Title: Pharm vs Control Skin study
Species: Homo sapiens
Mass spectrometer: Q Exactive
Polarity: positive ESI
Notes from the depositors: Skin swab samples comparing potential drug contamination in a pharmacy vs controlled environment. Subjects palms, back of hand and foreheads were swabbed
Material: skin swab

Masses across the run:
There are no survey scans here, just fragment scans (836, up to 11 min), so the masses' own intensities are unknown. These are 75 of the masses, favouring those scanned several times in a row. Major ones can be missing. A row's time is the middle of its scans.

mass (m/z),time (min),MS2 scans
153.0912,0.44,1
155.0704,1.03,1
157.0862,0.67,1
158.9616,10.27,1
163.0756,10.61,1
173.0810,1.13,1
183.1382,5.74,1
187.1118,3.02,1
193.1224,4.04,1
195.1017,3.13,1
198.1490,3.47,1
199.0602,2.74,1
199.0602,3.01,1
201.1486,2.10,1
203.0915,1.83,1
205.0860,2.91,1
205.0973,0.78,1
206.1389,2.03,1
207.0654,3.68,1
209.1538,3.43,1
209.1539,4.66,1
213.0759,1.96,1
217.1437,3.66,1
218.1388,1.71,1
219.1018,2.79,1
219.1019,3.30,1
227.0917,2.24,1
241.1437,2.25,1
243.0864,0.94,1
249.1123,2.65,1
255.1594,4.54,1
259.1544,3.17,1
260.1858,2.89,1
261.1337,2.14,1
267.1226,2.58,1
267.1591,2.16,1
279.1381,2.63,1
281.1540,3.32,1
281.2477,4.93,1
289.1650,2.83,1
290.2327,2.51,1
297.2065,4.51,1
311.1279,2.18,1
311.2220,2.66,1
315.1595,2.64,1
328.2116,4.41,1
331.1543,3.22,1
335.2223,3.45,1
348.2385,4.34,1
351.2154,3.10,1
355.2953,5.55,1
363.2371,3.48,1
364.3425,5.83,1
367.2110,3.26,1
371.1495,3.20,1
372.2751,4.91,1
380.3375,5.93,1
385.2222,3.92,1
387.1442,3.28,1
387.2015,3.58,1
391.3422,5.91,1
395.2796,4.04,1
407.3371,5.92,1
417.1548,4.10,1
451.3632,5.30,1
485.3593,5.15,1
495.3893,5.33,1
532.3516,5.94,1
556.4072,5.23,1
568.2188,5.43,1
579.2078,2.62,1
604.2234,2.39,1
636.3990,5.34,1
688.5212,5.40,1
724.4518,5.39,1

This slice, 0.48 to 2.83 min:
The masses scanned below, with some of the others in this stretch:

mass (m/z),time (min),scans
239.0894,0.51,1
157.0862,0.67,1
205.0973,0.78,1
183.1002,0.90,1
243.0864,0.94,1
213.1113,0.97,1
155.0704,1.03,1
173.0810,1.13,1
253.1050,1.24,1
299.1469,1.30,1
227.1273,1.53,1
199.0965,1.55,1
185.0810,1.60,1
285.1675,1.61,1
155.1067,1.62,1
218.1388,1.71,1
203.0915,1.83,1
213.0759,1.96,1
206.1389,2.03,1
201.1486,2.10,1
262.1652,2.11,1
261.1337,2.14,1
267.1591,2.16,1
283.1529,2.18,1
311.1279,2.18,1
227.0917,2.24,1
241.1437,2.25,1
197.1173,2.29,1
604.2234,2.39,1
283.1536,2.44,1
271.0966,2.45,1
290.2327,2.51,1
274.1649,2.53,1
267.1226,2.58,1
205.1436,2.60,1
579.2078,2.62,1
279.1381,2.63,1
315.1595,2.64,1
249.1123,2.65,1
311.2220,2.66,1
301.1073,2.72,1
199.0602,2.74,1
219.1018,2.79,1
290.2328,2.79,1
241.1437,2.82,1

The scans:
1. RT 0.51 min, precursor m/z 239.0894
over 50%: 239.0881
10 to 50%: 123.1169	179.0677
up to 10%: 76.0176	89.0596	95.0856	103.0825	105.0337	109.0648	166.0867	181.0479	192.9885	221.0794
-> C10H16NaO5+; most likely C10H16O5 as [M+Na]+. No structure assigned.
Peak formulas, by exact mass:
  89.0596 = C4H9O2+ (C6H7NaO3 lost)
  95.0856 = C7H11+ (C3H5NaO5 lost)
  105.0337 = C7H5O+
  109.0648 = C7H9O+ (C3H7NaO4 lost)
  179.0677 = C8H12NaO3+ (C2H4O2 lost)
  181.0479 = C7H10NaO4+ (C3H6O lost)
  221.0794 = C10H14NaO4+ (H2O lost)
  239.0881 = C10H16NaO5+ (precursor)

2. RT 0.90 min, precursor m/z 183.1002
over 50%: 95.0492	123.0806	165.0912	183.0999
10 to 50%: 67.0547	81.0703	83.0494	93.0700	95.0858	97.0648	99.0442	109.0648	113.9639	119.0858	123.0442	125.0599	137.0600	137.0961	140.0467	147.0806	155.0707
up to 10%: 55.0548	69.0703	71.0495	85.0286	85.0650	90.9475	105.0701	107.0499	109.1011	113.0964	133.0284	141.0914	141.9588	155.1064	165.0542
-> Small ions: 165.0912 C10H13O2+, 155.1064 C9H15O2+, 155.0707 C8H11O3+, 141.0914 C8H13O2+, 137.0961 C9H13O+, 137.0600 C8H9O2+, 125.0599 C7H9O2+, 123.0442 C7H7O2+, 119.0858 C9H11+, 113.0964 C7H13O+, 109.1011 C8H13+, 109.0648 C7H9O+, 105.0701 C8H9+, 99.0442 C5H7O2+, 97.0648 C6H9O+, 95.0858 C7H11+, 95.0492 C6H7O+, 93.0700 C7H9+, 85.0650 C5H9O+, 85.0286 C4H5O2+, 83.0494 C5H7O+, 81.0703 C6H9+, 71.0495 C4H7O+, 69.0703 C5H9+, 67.0547 C5H7+.

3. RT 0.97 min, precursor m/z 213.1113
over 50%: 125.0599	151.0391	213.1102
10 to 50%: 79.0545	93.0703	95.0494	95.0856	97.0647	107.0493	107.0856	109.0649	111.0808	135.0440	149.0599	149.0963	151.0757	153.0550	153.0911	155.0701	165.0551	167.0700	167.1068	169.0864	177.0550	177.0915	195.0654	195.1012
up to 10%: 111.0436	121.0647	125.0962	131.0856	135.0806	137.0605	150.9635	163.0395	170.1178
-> Precursor loses H2O to 195.1012, C2H6O to 167.0700, C2H4O2 to 153.0911, CH2O2 + H2O to 149.0963. Small ions: 169.0864 C9H13O3+, 167.1068 C10H15O2+, 155.0701 C8H11O3+, 153.0911 C9H13O2+, 153.0550 C8H9O3+, 151.0757 C9H11O2+, 149.0963 C10H13O+, 135.0806 C9H11O+, 125.0962 C8H13O+, 125.0599 C7H9O2+, 121.0647 C8H9O+, 111.0808 C7H11O+, 109.0649 C7H9O+, 107.0856 C8H11+, 107.0493 C7H7O+, 97.0647 C6H9O+, 95.0856 C7H11+, 95.0494 C6H7O+, 93.0703 C7H9+, 79.0545 C6H7+.

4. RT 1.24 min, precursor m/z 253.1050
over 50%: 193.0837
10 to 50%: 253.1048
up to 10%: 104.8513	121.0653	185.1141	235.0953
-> The ion is C11H18NaO5+.
Peak formulas, by exact mass:
  121.0653 = C8H9O+
  193.0837 = C9H14NaO3+ (C2H4O2 lost)
  235.0953 = C11H16NaO4+ (H2O lost)
  253.1048 = C11H18NaO5+ (precursor)

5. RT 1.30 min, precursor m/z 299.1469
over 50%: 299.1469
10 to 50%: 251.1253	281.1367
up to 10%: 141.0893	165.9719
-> The ion is C13H24NaO6+.
Peak formulas, by exact mass:
  141.0893 = C6H14NaO2+ (C7H10O4 lost)
  251.1253 = C12H20NaO4+ (CH4O2 lost)
  281.1367 = C13H22NaO5+ (H2O lost)
  299.1469 = C13H24NaO6+ (precursor)

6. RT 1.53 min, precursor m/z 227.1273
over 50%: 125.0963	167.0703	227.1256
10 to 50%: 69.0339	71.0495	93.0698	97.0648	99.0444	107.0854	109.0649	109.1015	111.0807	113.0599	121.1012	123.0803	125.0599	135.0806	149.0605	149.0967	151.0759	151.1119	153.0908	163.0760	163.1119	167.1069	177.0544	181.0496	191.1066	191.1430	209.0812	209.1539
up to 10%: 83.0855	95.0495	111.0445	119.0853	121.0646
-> Precursor loses 2 H2O to 191.1066, C2H4O2 to 167.1069, CH2O2 + H2O to 163.1119. Small ions: 167.1069 C10H15O2+, 163.1119 C11H15O+, 151.1119 C10H15O+, 151.0759 C9H11O2+, 149.0967 C10H13O+, 135.0806 C9H11O+, 125.0963 C8H13O+, 125.0599 C7H9O2+, 121.1012 C9H13+, 121.0646 C8H9O+, 119.0853 C9H11+, 113.0599 C6H9O2+, 111.0807 C7H11O+, 111.0445 C6H7O2+, 109.1015 C8H13+, 109.0649 C7H9O+, 107.0854 C8H11+, 99.0444 C5H7O2+, 97.0648 C6H9O+, 95.0495 C6H7O+, 93.0698 C7H9+, 83.0855 C6H11+, 71.0495 C4H7O+, 69.0339 C4H5O+.

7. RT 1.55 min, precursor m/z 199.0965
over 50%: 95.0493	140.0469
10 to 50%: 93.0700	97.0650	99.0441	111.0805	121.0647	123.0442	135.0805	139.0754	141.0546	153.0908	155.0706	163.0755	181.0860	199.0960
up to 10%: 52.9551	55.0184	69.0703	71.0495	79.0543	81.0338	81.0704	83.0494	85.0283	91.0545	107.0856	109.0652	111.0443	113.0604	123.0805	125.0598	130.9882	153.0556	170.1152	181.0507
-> C10H15O4+; most likely C10H14O4 as [M+H]+. No structure assigned. A better scan would help confirm this.
Peak formulas, by exact mass:
  55.0184 = C3H3O+ (C7H12O3 lost)
  69.0703 = C5H9+ (C5H6O4 lost)
  71.0495 = C4H7O+ (C6H8O3 lost)
  79.0543 = C6H7+ (C4H8O4 lost)
  81.0338 = C5H5O+ (C5H10O3 lost)
  81.0704 = C6H9+ (C4H6O4 lost)
  83.0494 = C5H7O+ (C5H8O3 lost)
  91.0545 = C7H7+ (C3H8O4 lost)
  93.0700 = C7H9+ (C3H6O4 lost)
  95.0493 = C6H7O+ (C4H8O3 lost)
  97.0650 = C6H9O+ (C4H6O3 lost)
  99.0441 = C5H7O2+ (C5H8O2 lost)
  107.0856 = C8H11+ (C2H4O4 lost)
  109.0652 = C7H9O+ (C3H6O3 lost)
  111.0443 = C6H7O2+ (C4H8O2 lost)
  111.0805 = C7H11O+ (C3H4O3 lost)
  113.0604 = C6H9O2+ (C4H6O2 lost)
  121.0647 = C8H9O+ (C2H6O3 lost)
  123.0442 = C7H7O2+ (C3H8O2 lost)
  125.0598 = C7H9O2+ (C3H6O2 lost)
  135.0805 = C9H11O+ (CH2O2 + H2O lost)
  139.0754 = C8H11O2+ (C2H4O2 lost)
  140.0469 = C7H8O3+•
  141.0546 = C7H9O3+ (C3H6O lost)
  153.0556 = C8H9O3+ (C2H6O lost)
  153.0908 = C9H13O2+ (CH2O2 lost)
  155.0706 = C8H11O3+ (C2H4O lost)
  163.0755 = C10H11O2+ (2 H2O lost)
  181.0860 = C10H13O3+ (H2O lost)
  199.0960 = C10H15O4+ (precursor)

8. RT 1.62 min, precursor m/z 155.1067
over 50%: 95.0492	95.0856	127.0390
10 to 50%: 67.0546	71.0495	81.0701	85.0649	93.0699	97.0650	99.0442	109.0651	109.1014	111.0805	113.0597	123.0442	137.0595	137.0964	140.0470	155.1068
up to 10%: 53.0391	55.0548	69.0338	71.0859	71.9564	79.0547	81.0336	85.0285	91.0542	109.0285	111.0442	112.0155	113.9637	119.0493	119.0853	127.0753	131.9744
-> C9H15O2+; most likely C9H14O2 as [M+H]+. No structure assigned.
Peak formulas, by exact mass:
  53.0391 = C4H5+ (C5H10O2 lost)
  55.0548 = C4H7+ (C5H8O2 lost)
  67.0546 = C5H7+ (C4H8O2 lost)
  69.0338 = C4H5O+ (C5H10O lost)
  71.0495 = C4H7O+ (C5H8O lost)
  71.0859 = C5H11+ (C4H4O2 lost)
  79.0547 = C6H7+ (C3H8O2 lost)
  81.0336 = C5H5O+ (C4H10O lost)
  81.0701 = C6H9+ (C3H6O2 lost)
  85.0285 = C4H5O2+ (C5H10 lost)
  85.0649 = C5H9O+ (C4H6O lost)
  91.0542 = C7H7+
  93.0699 = C7H9+ (C2H6O2 lost)
  95.0492 = C6H7O+ (C3H8O lost)
  95.0856 = C7H11+ (C2H4O2 lost)
  97.0650 = C6H9O+ (C3H6O lost)
  99.0442 = C5H7O2+ (C4H8 lost)
  109.0651 = C7H9O+ (C2H6O lost)
  109.1014 = C8H13+ (CH2O2 lost)
  111.0442 = C6H7O2+ (C3H8 lost)
  111.0805 = C7H11O+ (C2H4O lost)
  113.0597 = C6H9O2+ (C3H6 lost)
  119.0853 = C9H11+ (2 H2O lost)
  127.0753 = C7H11O2+ (C2H4 lost)
  137.0964 = C9H13O+ (H2O lost)
  155.1068 = C9H15O2+ (precursor)

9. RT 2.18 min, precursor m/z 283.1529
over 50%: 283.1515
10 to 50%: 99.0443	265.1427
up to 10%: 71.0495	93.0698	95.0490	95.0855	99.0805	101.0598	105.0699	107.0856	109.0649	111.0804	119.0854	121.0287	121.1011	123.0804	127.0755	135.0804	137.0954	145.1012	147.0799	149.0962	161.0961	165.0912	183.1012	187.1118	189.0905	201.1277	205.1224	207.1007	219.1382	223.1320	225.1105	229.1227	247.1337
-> Precursor loses H2O to 265.1427. Small ions: 165.0912 C10H13O2+, 149.0962 C10H13O+, 145.1012 C11H13+, 135.0804 C9H11O+, 127.0755 C7H11O2+, 121.1011 C9H13+, 119.0854 C9H11+, 111.0804 C7H11O+, 109.0649 C7H9O+, 107.0856 C8H11+, 105.0699 C8H9+, 101.0598 C5H9O2+, 99.0805 C6H11O+, 99.0443 C5H7O2+, 95.0855 C7H11+, 95.0490 C6H7O+, 93.0698 C7H9+, 71.0495 C4H7O+.

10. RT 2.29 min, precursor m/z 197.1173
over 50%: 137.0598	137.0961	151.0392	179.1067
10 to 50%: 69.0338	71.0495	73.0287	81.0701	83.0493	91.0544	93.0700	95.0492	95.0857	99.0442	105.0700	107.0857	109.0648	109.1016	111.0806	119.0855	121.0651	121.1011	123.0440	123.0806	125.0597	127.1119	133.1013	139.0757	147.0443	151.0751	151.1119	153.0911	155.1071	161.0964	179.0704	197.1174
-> The ion is C11H17O3+.
Peak formulas, by exact mass:
  69.0338 = C4H5O+ (C7H12O2 lost)
  71.0495 = C4H7O+ (C7H10O2 lost)
  73.0287 = C3H5O2+ (C8H12O lost)
  81.0701 = C6H9+ (C5H8O3 lost)
  83.0493 = C5H7O+ (C6H10O2 lost)
  91.0544 = C7H7+ (C4H10O3 lost)
  93.0700 = C7H9+ (C4H8O3 lost)
  95.0492 = C6H7O+ (C5H10O2 lost)
  95.0857 = C7H11+ (C4H6O3 lost)
  99.0442 = C5H7O2+ (C6H10O lost)
  105.0700 = C8H9+ (C3H8O3 lost)
  107.0857 = C8H11+ (C3H6O3 lost)
  109.0648 = C7H9O+ (C4H8O2 lost)
  109.1016 = C8H13+ (C3H4O3 lost)
  111.0806 = C7H11O+ (C4H6O2 lost)
  119.0855 = C9H11+ (C2H6O3 lost)
  121.0651 = C8H9O+ (C3H8O2 lost)
  121.1011 = C9H13+ (C2H4O3 lost)
  123.0440 = C7H7O2+ (C4H10O lost)
  125.0597 = C7H9O2+ (C4H8O lost)
  127.1119 = C8H15O+ (C3H2O2 lost)
  133.1013 = C10H13+ (CH2O2 + H2O lost)
  137.0598 = C8H9O2+ (C3H8O lost)
  137.0961 = C9H13O+ (C2H4O2 lost)
  139.0757 = C8H11O2+ (C3H6O lost)
  151.0751 = C9H11O2+ (C2H6O lost)
  151.1119 = C10H15O+ (CH2O2 lost)
  153.0911 = C9H13O2+ (C2H4O lost)
  155.1071 = C9H15O2+ (C2H2O lost)
  161.0964 = C11H13O+ (2 H2O lost)
  179.1067 = C11H15O2+ (H2O lost)
  197.1174 = C11H17O3+ (precursor)

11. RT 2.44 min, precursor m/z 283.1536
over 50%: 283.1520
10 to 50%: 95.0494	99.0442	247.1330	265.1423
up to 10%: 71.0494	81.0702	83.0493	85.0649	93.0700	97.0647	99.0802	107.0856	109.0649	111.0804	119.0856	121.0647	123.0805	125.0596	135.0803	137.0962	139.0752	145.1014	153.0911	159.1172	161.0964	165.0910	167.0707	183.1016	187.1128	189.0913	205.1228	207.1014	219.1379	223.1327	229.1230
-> Precursor loses H2O to 265.1423, 2 H2O to 247.1330, 3 H2O to 229.1230, C6H10O4 to 137.0962. Small ions: 167.0707 C9H11O3+, 159.1172 C12H15+, 153.0911 C9H13O2+, 145.1014 C11H13+, 137.0962 C9H13O+, 135.0803 C9H11O+, 125.0596 C7H9O2+, 121.0647 C8H9O+, 119.0856 C9H11+, 111.0804 C7H11O+, 109.0649 C7H9O+, 107.0856 C8H11+, 99.0802 C6H11O+, 99.0442 C5H7O2+, 97.0647 C6H9O+, 95.0494 C6H7O+, 93.0700 C7H9+, 85.0649 C5H9O+, 83.0493 C5H7O+, 81.0702 C6H9+, 71.0494 C4H7O+.

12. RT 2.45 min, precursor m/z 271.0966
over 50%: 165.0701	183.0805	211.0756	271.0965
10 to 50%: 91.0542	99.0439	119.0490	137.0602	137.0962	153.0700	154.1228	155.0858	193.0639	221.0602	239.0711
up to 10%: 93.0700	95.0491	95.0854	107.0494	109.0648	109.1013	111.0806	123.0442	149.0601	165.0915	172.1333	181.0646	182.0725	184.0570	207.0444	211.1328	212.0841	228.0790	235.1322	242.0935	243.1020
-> [M+H]+ of C16H14O4; a weak lead is COc1cc(C=Cc2ccc(O)c(C=O)c2)ccc1O or something close to it.
Structure candidates for C16H14O4 [M+H]+, most likely first:
  COc1cc(C=Cc2ccc(O)c(C=O)c2)ccc1O (0.12)
  COc1cc(C=Cc2ccc(O)cc2)cc(C=O)c1O (in silico) (0.05)
  not listed (0.83)
Peak formulas, by exact mass:
  91.0542 = C7H7+ (C9H8O4 lost)
  93.0700 = C7H9+ (C9H6O4 lost)
  95.0491 = C6H7O+ (C10H8O3 lost)
  99.0439 = C5H7O2+ (C11H8O2 lost)
  107.0494 = C7H7O+ (C9H8O3 lost)
  109.0648 = C7H9O+ (C9H6O3 lost)
  119.0490 = C8H7O+ (C8H8O3 lost)
  123.0442 = C7H7O2+ (C9H8O2 lost)
  137.0602 = C8H9O2+ (C8H6O2 lost)
  149.0601 = C9H9O2+ (C7H6O2 lost)
  153.0700 = C12H9+ (C4H6O4 lost)
  155.0858 = C12H11+ (C4H4O4 lost)
  165.0701 = C13H9+ (C3H6O4 lost)
  181.0646 = C13H9O+ (C3H6O3 lost)
  183.0805 = C13H11O+ (C3H4O3 lost)
  211.0756 = C14H11O2+ (C2H4O2 lost)
  221.0602 = C15H9O2+
  239.0711 = C15H11O3+ (CH4O lost)
  242.0935 = C15H14O3+•
  243.1020 = C15H15O3+ (CO lost)
  271.0965 = C16H15O4+ (precursor)

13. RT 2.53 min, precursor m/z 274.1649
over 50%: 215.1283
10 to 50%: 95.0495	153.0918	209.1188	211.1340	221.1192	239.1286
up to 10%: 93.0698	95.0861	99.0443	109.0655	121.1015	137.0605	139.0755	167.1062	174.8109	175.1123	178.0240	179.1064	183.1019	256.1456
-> C13H24NO5+; most likely C13H20O5 as [M+NH4]+. No structure assigned.
Peak formulas, by exact mass:
  93.0698 = C7H9+ (C6H15NO5 lost)
  95.0495 = C6H7O+ (C7H17NO4 lost)
  95.0861 = C7H11+ (C6H13NO5 lost)
  99.0443 = C5H7O2+ (C8H17NO3 lost)
  109.0655 = C7H9O+ (C6H15NO4 lost)
  121.1015 = C9H13+ (C4H11NO5 lost)
  137.0605 = C8H9O2+
  139.0755 = C8H11O2+ (C5H13NO3 lost)
  153.0918 = C9H13O2+ (C4H11NO3 lost)
  167.1062 = C10H15O2+ (C3H9NO3 lost)
  175.1123 = C12H15O+
  179.1064 = C11H15O2+
  183.1019 = C10H15O3+ (C3H9NO2 lost)
  211.1340 = C12H19O3+ (CH5NO2 lost)
  215.1283 = C11H19O4+ (C2H5NO lost)
  239.1286 = C13H19O4+ (H2O + NH3 lost)

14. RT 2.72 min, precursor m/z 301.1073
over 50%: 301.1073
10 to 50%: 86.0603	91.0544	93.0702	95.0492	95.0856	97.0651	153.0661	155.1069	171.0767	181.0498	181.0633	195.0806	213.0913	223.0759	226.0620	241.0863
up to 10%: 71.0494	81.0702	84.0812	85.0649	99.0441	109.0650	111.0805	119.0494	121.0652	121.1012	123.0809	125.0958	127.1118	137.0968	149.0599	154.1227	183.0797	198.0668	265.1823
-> Precursor loses C2H4O2 to 241.0863. Small ions: 171.0767 C7H11N2O3+, 154.1227 C9H16NO+, 153.0661 C7H9N2O2+, 121.1012 C9H13+, 121.0652 C8H9O+, 111.0805 C7H11O+, 109.0650 C7H9O+, 99.0441 C5H7O2+, 97.0651 C6H9O+, 95.0856 C7H11+, 95.0492 C6H7O+, 93.0702 C7H9+, 91.0544 C7H7+, 86.0603 C4H8NO+, 85.0649 C5H9O+, 84.0812 C5H10N+, 81.0702 C6H9+, 71.0494 C4H7O+.

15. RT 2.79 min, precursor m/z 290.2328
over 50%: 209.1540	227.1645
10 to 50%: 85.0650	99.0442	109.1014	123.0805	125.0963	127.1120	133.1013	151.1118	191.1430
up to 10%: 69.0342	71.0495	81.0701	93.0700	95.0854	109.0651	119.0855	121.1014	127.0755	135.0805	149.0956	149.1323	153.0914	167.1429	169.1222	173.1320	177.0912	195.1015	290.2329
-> C15H32NO4+; most likely C15H28O4 as [M+NH4]+. No structure assigned.
Peak formulas, by exact mass:
  71.0495 = C4H7O+
  81.0701 = C6H9+
  85.0650 = C5H9O+
  99.0442 = C5H7O2+
  109.1014 = C8H13+
  121.1014 = C9H13+
  125.0963 = C8H13O+
  127.0755 = C7H11O2+
  127.1120 = C8H15O+ (C7H17NO3 lost)
  133.1013 = C10H13+
  135.0805 = C9H11O+
  151.1118 = C10H15O+
  153.0914 = C9H13O2+
  173.1320 = C13H17+
  191.1430 = C13H19O+
  209.1540 = C13H21O2+
  227.1645 = C13H23O3+
  290.2329 = C15H32NO4+ (precursor)

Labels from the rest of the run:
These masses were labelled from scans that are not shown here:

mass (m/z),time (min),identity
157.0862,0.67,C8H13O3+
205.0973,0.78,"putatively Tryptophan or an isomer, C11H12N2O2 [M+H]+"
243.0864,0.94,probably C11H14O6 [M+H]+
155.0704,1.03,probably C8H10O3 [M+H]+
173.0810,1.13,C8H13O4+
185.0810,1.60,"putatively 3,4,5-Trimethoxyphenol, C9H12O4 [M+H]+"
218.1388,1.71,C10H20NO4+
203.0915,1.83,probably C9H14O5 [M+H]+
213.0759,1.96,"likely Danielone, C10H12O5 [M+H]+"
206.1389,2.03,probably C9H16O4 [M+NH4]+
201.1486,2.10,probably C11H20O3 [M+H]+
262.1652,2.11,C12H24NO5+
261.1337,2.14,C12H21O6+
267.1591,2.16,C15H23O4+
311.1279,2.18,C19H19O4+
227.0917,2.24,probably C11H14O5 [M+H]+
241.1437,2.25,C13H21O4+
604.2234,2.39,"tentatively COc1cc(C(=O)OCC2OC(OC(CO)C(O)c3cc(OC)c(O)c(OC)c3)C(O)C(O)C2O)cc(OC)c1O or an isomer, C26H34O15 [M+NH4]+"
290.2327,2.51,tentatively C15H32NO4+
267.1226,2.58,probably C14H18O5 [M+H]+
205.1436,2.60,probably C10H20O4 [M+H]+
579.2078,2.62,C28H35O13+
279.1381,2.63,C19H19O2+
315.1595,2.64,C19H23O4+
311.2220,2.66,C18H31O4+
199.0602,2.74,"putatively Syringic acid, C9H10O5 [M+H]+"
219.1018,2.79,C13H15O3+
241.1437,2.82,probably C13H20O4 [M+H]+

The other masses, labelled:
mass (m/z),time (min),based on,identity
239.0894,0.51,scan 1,probably C10H16O5 [M+Na]+
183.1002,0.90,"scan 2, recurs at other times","not assigned (perhaps background, or a peak's tail)"
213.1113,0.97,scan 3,not assigned
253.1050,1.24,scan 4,C11H18NaO5+
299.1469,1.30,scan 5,C13H24NaO6+
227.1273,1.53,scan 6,not assigned
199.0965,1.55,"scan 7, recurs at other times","probably C10H14O4 [M+H]+ (perhaps background, or a peak's tail)"
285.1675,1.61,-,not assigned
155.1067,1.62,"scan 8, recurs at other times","probably C9H14O2 [M+H]+ (perhaps background, or a peak's tail)"
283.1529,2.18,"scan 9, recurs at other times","not assigned (perhaps background, or a peak's tail)"
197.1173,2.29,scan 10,C11H17O3+
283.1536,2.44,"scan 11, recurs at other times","not assigned (perhaps background, or a peak's tail)"
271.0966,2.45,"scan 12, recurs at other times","tentatively COc1cc(C=Cc2ccc(O)c(C=O)c2)ccc1O or an isomer, C16H14O4 [M+H]+ (perhaps background, or a peak's tail)"
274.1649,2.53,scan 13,probably C13H20O5 [M+NH4]+
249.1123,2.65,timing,probably [M+H-H2O]+ of the molecule that gives 267.1226 (C14H18O5)
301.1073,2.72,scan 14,not assigned
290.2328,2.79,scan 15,probably C15H28O4 [M+NH4]+

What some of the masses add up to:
- At 2.58 min, 2 masses probably come from one molecule, C14H18O5: 267.1226 [M+H]+ and 249.1123 [M+H-H2O]+.